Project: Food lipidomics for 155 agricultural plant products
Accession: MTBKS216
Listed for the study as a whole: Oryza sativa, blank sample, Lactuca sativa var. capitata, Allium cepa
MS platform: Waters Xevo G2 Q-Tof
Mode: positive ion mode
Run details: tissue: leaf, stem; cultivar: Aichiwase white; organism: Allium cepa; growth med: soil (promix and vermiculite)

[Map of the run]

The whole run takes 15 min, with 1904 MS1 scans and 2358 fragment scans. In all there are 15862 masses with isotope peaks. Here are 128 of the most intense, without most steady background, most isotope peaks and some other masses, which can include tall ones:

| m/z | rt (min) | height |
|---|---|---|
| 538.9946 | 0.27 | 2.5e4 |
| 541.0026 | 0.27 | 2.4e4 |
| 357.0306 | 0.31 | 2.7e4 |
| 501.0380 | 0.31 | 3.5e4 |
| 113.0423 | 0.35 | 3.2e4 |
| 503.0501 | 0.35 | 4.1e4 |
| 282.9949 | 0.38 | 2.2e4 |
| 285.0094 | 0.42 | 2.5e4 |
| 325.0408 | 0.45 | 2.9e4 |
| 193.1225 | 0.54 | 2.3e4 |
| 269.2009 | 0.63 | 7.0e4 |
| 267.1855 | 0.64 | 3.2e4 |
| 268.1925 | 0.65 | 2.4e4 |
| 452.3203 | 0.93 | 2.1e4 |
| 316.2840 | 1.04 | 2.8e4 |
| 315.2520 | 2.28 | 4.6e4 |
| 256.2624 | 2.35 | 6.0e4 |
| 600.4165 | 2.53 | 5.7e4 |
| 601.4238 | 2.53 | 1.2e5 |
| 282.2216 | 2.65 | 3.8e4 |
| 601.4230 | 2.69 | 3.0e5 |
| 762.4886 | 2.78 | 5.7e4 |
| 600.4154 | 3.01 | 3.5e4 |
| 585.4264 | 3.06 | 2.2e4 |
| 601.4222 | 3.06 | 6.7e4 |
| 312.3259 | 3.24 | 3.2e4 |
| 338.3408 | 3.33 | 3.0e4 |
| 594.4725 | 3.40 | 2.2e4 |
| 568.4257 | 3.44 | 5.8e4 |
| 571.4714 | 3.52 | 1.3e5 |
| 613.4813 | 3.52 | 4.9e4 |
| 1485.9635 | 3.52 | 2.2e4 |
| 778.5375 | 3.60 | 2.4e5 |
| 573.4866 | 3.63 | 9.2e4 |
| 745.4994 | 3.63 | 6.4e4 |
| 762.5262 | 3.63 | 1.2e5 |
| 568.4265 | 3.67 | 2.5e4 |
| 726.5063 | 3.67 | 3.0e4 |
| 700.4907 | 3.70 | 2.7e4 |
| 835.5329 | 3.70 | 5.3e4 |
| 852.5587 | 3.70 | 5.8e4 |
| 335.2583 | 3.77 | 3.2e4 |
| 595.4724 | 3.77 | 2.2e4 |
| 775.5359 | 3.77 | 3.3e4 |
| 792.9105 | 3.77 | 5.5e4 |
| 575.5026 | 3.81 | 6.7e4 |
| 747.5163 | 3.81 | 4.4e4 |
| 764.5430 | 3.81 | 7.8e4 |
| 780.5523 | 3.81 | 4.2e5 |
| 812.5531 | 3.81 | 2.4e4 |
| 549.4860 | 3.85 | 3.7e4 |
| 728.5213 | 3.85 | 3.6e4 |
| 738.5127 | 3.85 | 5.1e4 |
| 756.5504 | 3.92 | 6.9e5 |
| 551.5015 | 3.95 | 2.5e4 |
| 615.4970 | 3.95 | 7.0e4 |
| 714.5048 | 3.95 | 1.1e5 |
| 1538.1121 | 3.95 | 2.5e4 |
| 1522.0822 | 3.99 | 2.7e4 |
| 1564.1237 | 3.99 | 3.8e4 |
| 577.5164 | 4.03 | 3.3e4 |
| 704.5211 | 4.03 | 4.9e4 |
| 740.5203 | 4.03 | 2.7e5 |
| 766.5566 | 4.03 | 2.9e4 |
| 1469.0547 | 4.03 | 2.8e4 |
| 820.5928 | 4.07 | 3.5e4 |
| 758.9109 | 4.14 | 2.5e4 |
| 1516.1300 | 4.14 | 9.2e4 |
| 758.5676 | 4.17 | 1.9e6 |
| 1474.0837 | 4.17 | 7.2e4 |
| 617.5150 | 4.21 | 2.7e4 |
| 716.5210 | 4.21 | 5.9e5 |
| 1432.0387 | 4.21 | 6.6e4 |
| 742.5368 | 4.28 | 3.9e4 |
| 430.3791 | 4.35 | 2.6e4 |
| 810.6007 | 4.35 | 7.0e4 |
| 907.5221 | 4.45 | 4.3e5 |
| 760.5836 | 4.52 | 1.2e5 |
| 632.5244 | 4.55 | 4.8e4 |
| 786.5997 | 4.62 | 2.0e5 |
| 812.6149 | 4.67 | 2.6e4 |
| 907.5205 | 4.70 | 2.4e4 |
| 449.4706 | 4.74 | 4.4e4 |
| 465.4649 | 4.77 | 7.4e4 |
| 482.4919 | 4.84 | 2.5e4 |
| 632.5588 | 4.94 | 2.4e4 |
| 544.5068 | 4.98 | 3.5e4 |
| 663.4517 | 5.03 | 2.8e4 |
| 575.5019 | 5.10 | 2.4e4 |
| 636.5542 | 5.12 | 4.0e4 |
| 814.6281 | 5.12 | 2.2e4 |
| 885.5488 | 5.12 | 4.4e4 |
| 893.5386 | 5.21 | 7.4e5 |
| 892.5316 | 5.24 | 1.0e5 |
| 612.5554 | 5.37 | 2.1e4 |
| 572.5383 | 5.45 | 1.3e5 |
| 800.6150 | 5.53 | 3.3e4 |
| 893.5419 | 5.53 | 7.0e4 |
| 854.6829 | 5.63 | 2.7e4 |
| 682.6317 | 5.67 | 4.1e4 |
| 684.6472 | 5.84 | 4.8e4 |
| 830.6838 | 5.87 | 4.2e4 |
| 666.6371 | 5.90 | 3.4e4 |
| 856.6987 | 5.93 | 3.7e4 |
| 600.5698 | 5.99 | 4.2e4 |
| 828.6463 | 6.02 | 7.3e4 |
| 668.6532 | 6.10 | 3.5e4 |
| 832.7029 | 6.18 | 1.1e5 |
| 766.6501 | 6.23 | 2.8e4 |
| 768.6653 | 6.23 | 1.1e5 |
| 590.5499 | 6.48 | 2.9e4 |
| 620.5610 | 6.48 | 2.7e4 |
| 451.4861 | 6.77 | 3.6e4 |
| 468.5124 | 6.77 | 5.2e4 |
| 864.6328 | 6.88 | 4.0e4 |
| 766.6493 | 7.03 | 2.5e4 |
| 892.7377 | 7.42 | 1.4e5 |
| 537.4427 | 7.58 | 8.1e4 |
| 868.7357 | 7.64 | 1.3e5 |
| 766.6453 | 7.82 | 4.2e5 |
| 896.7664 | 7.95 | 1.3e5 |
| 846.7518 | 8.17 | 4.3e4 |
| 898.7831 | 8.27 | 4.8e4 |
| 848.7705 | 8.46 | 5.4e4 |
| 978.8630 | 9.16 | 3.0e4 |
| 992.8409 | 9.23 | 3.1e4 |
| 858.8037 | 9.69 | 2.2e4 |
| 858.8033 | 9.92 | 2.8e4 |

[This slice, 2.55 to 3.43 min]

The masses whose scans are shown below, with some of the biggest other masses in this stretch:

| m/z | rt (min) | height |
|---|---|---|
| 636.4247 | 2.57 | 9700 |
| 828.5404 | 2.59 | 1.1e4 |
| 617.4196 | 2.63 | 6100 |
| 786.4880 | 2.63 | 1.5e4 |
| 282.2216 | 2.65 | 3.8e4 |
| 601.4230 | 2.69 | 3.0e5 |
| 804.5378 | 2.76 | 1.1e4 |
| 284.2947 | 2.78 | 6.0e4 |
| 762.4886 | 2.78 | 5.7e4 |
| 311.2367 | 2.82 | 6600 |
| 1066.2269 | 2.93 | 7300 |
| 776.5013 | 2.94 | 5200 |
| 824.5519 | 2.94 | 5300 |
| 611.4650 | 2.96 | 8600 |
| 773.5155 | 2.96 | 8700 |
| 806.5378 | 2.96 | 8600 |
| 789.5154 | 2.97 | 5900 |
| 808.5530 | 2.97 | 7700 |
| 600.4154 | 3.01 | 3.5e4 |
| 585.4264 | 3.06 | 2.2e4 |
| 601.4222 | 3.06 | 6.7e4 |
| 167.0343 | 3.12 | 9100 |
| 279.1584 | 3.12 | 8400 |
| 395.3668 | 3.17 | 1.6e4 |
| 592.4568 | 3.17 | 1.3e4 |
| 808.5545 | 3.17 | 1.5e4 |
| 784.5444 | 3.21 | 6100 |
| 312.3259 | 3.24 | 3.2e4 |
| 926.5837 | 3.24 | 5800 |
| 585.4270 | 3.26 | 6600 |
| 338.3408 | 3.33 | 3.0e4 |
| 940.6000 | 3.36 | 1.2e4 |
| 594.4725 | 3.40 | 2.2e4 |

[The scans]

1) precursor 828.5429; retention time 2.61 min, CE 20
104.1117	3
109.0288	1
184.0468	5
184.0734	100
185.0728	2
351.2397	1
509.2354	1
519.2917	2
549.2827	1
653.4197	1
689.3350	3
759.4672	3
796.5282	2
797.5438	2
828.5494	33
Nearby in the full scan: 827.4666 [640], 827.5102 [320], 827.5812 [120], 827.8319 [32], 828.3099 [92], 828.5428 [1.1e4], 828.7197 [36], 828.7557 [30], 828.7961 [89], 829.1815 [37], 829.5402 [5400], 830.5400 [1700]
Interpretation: C44H79NO11P+; most likely C44H78NO11P as [M+H]+. No structure assigned. Confidence 0.74.
Candidates for C44H78NO11P [M+H]+, with the chance of each:
  CCCCCC=CCC1C(=CC2OC2CCCC(=O)OC(COC(=O)CCCCCCCCCCCCCCC)COP(=O)([O-])OCC[N+](C)(C)C)C(=O)CC1O, p=0.41
  CCCCCCC=CCCCCCCCC(=O)OCC(COP(=O)([O-])OCC[N+](C)(C)C)OC(=O)CCCC=CCC1C(=O)CC(O)C1C=CC(O)CCCCC, p=0.03
  other, p=0.56
Peaks:
  184.0734 C5H15NO4P+

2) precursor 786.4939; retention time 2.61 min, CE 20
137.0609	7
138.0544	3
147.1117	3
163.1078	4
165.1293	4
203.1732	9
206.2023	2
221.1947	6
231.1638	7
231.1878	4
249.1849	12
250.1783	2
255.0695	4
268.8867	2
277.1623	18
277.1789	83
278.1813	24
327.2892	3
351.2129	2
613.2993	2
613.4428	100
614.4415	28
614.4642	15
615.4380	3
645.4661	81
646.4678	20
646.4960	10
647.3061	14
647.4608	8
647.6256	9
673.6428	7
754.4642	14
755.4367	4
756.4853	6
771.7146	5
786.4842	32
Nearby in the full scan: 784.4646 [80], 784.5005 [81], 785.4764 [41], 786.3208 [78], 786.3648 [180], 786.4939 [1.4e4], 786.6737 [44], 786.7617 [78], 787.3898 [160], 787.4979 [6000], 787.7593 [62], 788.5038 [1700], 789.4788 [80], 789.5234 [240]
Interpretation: Tentative composition C41H73NO11P+. Confidence 0.51.
Peaks:
  137.0609 C8H9O2+
  249.1849 C16H25O2+
  277.1623 C13H25O6+
  277.1789 C17H25O3+
  614.4642 C34H64NO8+
  646.4960 C39H69NO4P+
  754.4642 C40H69NO10P+
  756.4853 C40H71NO10P+
  786.4842 C41H73NO11P+ (precursor)

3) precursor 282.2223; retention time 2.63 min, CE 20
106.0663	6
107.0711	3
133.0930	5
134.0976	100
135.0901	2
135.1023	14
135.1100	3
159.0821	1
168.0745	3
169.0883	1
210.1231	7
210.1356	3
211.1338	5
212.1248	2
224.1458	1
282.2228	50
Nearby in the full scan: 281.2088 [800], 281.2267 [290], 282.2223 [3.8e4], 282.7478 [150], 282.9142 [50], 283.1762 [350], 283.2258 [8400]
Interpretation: C20H28N+; most likely C20H27N as [M+H]+. No structure assigned. A better scan would help confirm this. Confidence 0.92.
Candidates for C20H27N [M+H]+, with the chance of each:
  N-phenyl-4-(2,4,4-trimethylpentan-2-yl)aniline, CC(C)(C)CC(C)(C)c1ccc(Nc2ccccc2)cc1, p=0.29
  DBDPA, CC(C)(C)c1ccc(Nc2ccc(C(C)(C)C)cc2)cc1, p=0.03
  other, p=0.68
Peaks:
  106.0663 C7H8N+
  134.0976 C9H12N+
  282.2228 C20H28N+ (precursor)

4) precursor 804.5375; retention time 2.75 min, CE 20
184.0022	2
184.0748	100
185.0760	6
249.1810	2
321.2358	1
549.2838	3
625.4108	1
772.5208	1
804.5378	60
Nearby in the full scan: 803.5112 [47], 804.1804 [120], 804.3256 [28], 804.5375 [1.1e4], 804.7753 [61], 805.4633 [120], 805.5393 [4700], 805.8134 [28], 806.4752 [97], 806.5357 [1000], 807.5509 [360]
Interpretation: Tentative composition C42H79NO11P+. Confidence 0.57.

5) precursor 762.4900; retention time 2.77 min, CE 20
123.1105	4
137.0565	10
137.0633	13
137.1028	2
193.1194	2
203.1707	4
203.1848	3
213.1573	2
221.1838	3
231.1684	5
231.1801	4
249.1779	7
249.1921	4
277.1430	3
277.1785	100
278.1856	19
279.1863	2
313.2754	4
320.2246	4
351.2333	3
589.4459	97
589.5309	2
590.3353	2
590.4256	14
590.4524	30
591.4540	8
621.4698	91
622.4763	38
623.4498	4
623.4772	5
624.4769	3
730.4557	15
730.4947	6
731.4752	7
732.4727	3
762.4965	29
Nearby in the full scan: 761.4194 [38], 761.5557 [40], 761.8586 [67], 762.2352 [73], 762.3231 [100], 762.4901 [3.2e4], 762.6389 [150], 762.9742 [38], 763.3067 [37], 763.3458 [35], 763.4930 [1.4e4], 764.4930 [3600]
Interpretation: Tentative composition C39H73NO11P+. Confidence 0.50.
Peaks:
  277.1785 C17H25O3+
  278.1856 C13H29NO3P+
  320.2246 C19H30NO3+
  589.4459 C36H61O6+
  590.4524 C32H65NO6P+
  621.4698 C37H65O7+
  622.4763 C33H69NO7P+
  623.4498 C36H63O8+
  762.4965 C39H73NO11P+ (precursor)

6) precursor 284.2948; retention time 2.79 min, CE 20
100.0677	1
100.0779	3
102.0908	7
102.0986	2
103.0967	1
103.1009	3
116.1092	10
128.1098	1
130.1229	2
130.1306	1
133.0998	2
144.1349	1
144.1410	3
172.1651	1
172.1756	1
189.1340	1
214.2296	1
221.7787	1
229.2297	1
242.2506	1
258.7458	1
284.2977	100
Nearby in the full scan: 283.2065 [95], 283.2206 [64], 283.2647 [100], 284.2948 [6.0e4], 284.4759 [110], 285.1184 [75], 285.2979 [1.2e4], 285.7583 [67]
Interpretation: Tentative composition C18H38NO+.

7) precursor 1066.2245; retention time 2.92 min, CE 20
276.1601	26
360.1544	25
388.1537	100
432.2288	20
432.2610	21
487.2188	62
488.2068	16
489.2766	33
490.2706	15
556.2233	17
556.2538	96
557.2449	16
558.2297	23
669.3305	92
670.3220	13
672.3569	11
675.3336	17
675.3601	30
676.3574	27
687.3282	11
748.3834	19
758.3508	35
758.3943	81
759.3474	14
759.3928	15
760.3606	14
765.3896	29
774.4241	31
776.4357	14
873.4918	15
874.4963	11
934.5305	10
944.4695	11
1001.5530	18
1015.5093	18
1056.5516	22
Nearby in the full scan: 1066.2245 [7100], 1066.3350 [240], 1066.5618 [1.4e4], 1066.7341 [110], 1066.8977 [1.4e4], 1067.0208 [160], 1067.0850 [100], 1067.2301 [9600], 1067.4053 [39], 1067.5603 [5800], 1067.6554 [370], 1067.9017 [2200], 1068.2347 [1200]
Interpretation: Reads as multiply charged ion. Another ion of the same compound would help confirm this. Confidence 0.90. The spectrum may be mixed.

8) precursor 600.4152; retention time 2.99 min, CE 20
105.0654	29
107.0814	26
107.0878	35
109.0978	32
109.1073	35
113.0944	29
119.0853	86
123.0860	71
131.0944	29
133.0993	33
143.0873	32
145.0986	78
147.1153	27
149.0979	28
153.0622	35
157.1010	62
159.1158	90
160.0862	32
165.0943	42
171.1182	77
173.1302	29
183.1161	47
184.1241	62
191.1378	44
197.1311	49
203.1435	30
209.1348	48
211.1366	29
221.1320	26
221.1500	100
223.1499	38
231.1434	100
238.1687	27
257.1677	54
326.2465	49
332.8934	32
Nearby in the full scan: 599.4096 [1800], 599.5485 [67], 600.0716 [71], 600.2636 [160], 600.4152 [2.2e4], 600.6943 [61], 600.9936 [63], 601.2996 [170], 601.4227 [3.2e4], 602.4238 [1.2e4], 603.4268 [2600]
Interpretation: Small ions: 157.1010 C12H13+, 119.0853 C9H11+, 105.0654 C3H9N2O2+.

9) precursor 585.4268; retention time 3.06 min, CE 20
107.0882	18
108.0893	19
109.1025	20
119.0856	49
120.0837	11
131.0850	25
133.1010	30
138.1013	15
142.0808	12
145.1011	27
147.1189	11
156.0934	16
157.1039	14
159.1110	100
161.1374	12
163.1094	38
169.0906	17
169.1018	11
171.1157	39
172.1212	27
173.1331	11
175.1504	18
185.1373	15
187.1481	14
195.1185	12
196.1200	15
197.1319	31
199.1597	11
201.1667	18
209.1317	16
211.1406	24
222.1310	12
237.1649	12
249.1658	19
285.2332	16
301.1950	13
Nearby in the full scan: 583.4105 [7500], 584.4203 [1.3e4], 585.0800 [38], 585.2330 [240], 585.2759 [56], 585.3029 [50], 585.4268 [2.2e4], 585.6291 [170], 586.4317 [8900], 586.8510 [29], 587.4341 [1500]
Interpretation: Tentative composition C40H57O3+. Much of the strong signal is not assigned to this ion.

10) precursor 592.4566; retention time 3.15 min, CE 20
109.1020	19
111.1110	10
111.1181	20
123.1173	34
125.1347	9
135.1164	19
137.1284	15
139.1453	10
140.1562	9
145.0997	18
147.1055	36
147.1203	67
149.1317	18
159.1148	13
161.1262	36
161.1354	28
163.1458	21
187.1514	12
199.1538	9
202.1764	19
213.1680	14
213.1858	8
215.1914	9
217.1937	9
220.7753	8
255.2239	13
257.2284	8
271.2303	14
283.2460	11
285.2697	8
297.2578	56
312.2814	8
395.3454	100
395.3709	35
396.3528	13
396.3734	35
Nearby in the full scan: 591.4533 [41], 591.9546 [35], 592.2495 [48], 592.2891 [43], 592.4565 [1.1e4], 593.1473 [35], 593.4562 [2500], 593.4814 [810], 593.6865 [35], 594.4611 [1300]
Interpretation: Tentative composition C35H62NO6+. Much of the strong signal is not assigned to this ion.

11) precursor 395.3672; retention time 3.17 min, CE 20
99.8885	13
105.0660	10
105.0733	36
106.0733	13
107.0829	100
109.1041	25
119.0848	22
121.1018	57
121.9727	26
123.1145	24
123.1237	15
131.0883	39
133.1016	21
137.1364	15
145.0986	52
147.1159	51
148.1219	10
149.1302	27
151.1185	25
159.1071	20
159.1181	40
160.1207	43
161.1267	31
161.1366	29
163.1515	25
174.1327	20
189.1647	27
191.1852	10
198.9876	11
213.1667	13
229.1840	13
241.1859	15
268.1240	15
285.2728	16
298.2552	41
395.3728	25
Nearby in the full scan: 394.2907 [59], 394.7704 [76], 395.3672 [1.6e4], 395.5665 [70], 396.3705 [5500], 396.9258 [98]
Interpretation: Tentative composition C29H47+. May be an in-source fragment. Much of the strong signal is not assigned to this ion.

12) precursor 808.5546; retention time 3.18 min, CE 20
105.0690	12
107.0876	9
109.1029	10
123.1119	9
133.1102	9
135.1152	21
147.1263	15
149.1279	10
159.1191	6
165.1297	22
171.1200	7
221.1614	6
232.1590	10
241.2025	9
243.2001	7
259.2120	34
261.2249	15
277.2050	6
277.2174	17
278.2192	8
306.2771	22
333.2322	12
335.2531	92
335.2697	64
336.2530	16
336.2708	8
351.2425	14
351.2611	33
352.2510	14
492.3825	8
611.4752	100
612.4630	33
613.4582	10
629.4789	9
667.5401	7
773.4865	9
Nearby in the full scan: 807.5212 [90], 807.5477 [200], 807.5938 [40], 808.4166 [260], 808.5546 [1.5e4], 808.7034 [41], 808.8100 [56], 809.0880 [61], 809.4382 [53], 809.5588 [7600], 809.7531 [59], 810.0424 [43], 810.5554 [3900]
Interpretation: Tentative composition C45H79NO9P+. A better scan would help confirm this. Confidence 0.72.
Peaks:
  105.0690 C8H9+
  277.2174 C18H29O2+
  306.2771 C20H36NO+
  335.2697 C18H40O3P+
  336.2530 C20H34NO3+
  352.2510 C20H34NO4+
  667.5401 C40H76O5P+

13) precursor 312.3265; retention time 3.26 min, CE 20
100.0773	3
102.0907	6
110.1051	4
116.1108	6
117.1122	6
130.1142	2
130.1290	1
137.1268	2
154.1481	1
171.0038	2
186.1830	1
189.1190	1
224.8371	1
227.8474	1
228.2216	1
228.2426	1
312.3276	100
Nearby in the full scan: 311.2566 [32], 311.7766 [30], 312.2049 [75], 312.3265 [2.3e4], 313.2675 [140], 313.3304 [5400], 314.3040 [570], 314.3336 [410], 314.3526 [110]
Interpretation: Tentative composition C20H42NO+. A better scan would help confirm this.

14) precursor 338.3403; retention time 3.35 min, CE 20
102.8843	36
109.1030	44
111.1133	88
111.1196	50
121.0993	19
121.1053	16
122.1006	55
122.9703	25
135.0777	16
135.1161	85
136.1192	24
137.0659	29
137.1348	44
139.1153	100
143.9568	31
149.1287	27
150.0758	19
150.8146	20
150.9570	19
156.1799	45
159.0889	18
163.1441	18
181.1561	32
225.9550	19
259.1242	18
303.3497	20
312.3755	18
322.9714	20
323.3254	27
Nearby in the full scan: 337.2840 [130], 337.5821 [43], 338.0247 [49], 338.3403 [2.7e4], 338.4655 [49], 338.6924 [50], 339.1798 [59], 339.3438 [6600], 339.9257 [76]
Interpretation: The ion is C22H44NO+. A better scan would help confirm this. Much of the strong signal is not assigned to this ion.

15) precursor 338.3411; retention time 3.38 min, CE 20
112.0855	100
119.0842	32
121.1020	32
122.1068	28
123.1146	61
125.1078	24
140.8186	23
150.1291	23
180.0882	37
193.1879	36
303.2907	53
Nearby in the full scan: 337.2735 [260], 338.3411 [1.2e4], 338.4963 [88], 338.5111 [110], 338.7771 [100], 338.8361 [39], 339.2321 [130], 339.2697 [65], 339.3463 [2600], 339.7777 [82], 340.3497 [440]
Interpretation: The ion is C22H44NO+. A better scan would help confirm this. Much of the strong signal is not assigned to this ion.

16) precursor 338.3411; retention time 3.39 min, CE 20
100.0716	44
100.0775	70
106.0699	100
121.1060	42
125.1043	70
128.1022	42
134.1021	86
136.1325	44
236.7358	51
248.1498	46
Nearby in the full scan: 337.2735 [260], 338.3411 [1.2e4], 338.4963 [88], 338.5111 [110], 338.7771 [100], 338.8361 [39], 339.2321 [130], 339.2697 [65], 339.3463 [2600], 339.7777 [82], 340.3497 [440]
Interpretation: Tentative composition C22H44NO+. A better scan would help confirm this. Much of the strong signal is not assigned to this ion.

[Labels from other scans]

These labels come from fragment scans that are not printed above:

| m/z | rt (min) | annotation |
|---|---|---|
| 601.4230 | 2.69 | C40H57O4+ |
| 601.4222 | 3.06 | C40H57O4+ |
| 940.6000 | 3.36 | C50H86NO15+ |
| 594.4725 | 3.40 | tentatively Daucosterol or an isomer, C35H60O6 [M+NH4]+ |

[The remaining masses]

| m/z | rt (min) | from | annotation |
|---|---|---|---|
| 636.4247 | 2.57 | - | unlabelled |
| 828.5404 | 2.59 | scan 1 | probably C44H78NO11P [M+H]+ |
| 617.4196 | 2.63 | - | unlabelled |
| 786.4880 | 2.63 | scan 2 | tentatively C41H73NO11P+ |
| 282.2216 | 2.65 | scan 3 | probably C20H27N [M+H]+ |
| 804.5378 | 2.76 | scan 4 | tentatively C42H79NO11P+ |
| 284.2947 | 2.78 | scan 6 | tentatively C18H38NO+ |
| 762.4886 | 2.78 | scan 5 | tentatively C39H73NO11P+ |
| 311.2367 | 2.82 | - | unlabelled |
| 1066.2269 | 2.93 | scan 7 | probably a multiply charged ion |
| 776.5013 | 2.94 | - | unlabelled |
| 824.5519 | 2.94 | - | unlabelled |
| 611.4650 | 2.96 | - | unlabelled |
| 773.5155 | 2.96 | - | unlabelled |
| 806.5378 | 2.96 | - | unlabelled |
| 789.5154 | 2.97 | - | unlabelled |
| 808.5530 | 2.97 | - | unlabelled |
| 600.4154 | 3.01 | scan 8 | unlabelled |
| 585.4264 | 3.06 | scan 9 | tentatively C40H57O3+ (the spectrum may be mixed) |
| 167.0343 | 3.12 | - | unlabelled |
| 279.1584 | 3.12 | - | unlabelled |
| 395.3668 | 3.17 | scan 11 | tentatively C29H47+ (the spectrum may be mixed) |
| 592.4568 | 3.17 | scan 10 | tentatively C35H62NO6+ (the spectrum may be mixed) |
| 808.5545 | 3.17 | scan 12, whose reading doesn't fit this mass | unlabelled |
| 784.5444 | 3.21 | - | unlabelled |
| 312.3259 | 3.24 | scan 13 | tentatively C20H42NO+ |
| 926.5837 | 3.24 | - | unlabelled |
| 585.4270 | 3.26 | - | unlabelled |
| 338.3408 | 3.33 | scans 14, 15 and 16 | probably C22H44NO+ (the spectrum may be mixed) |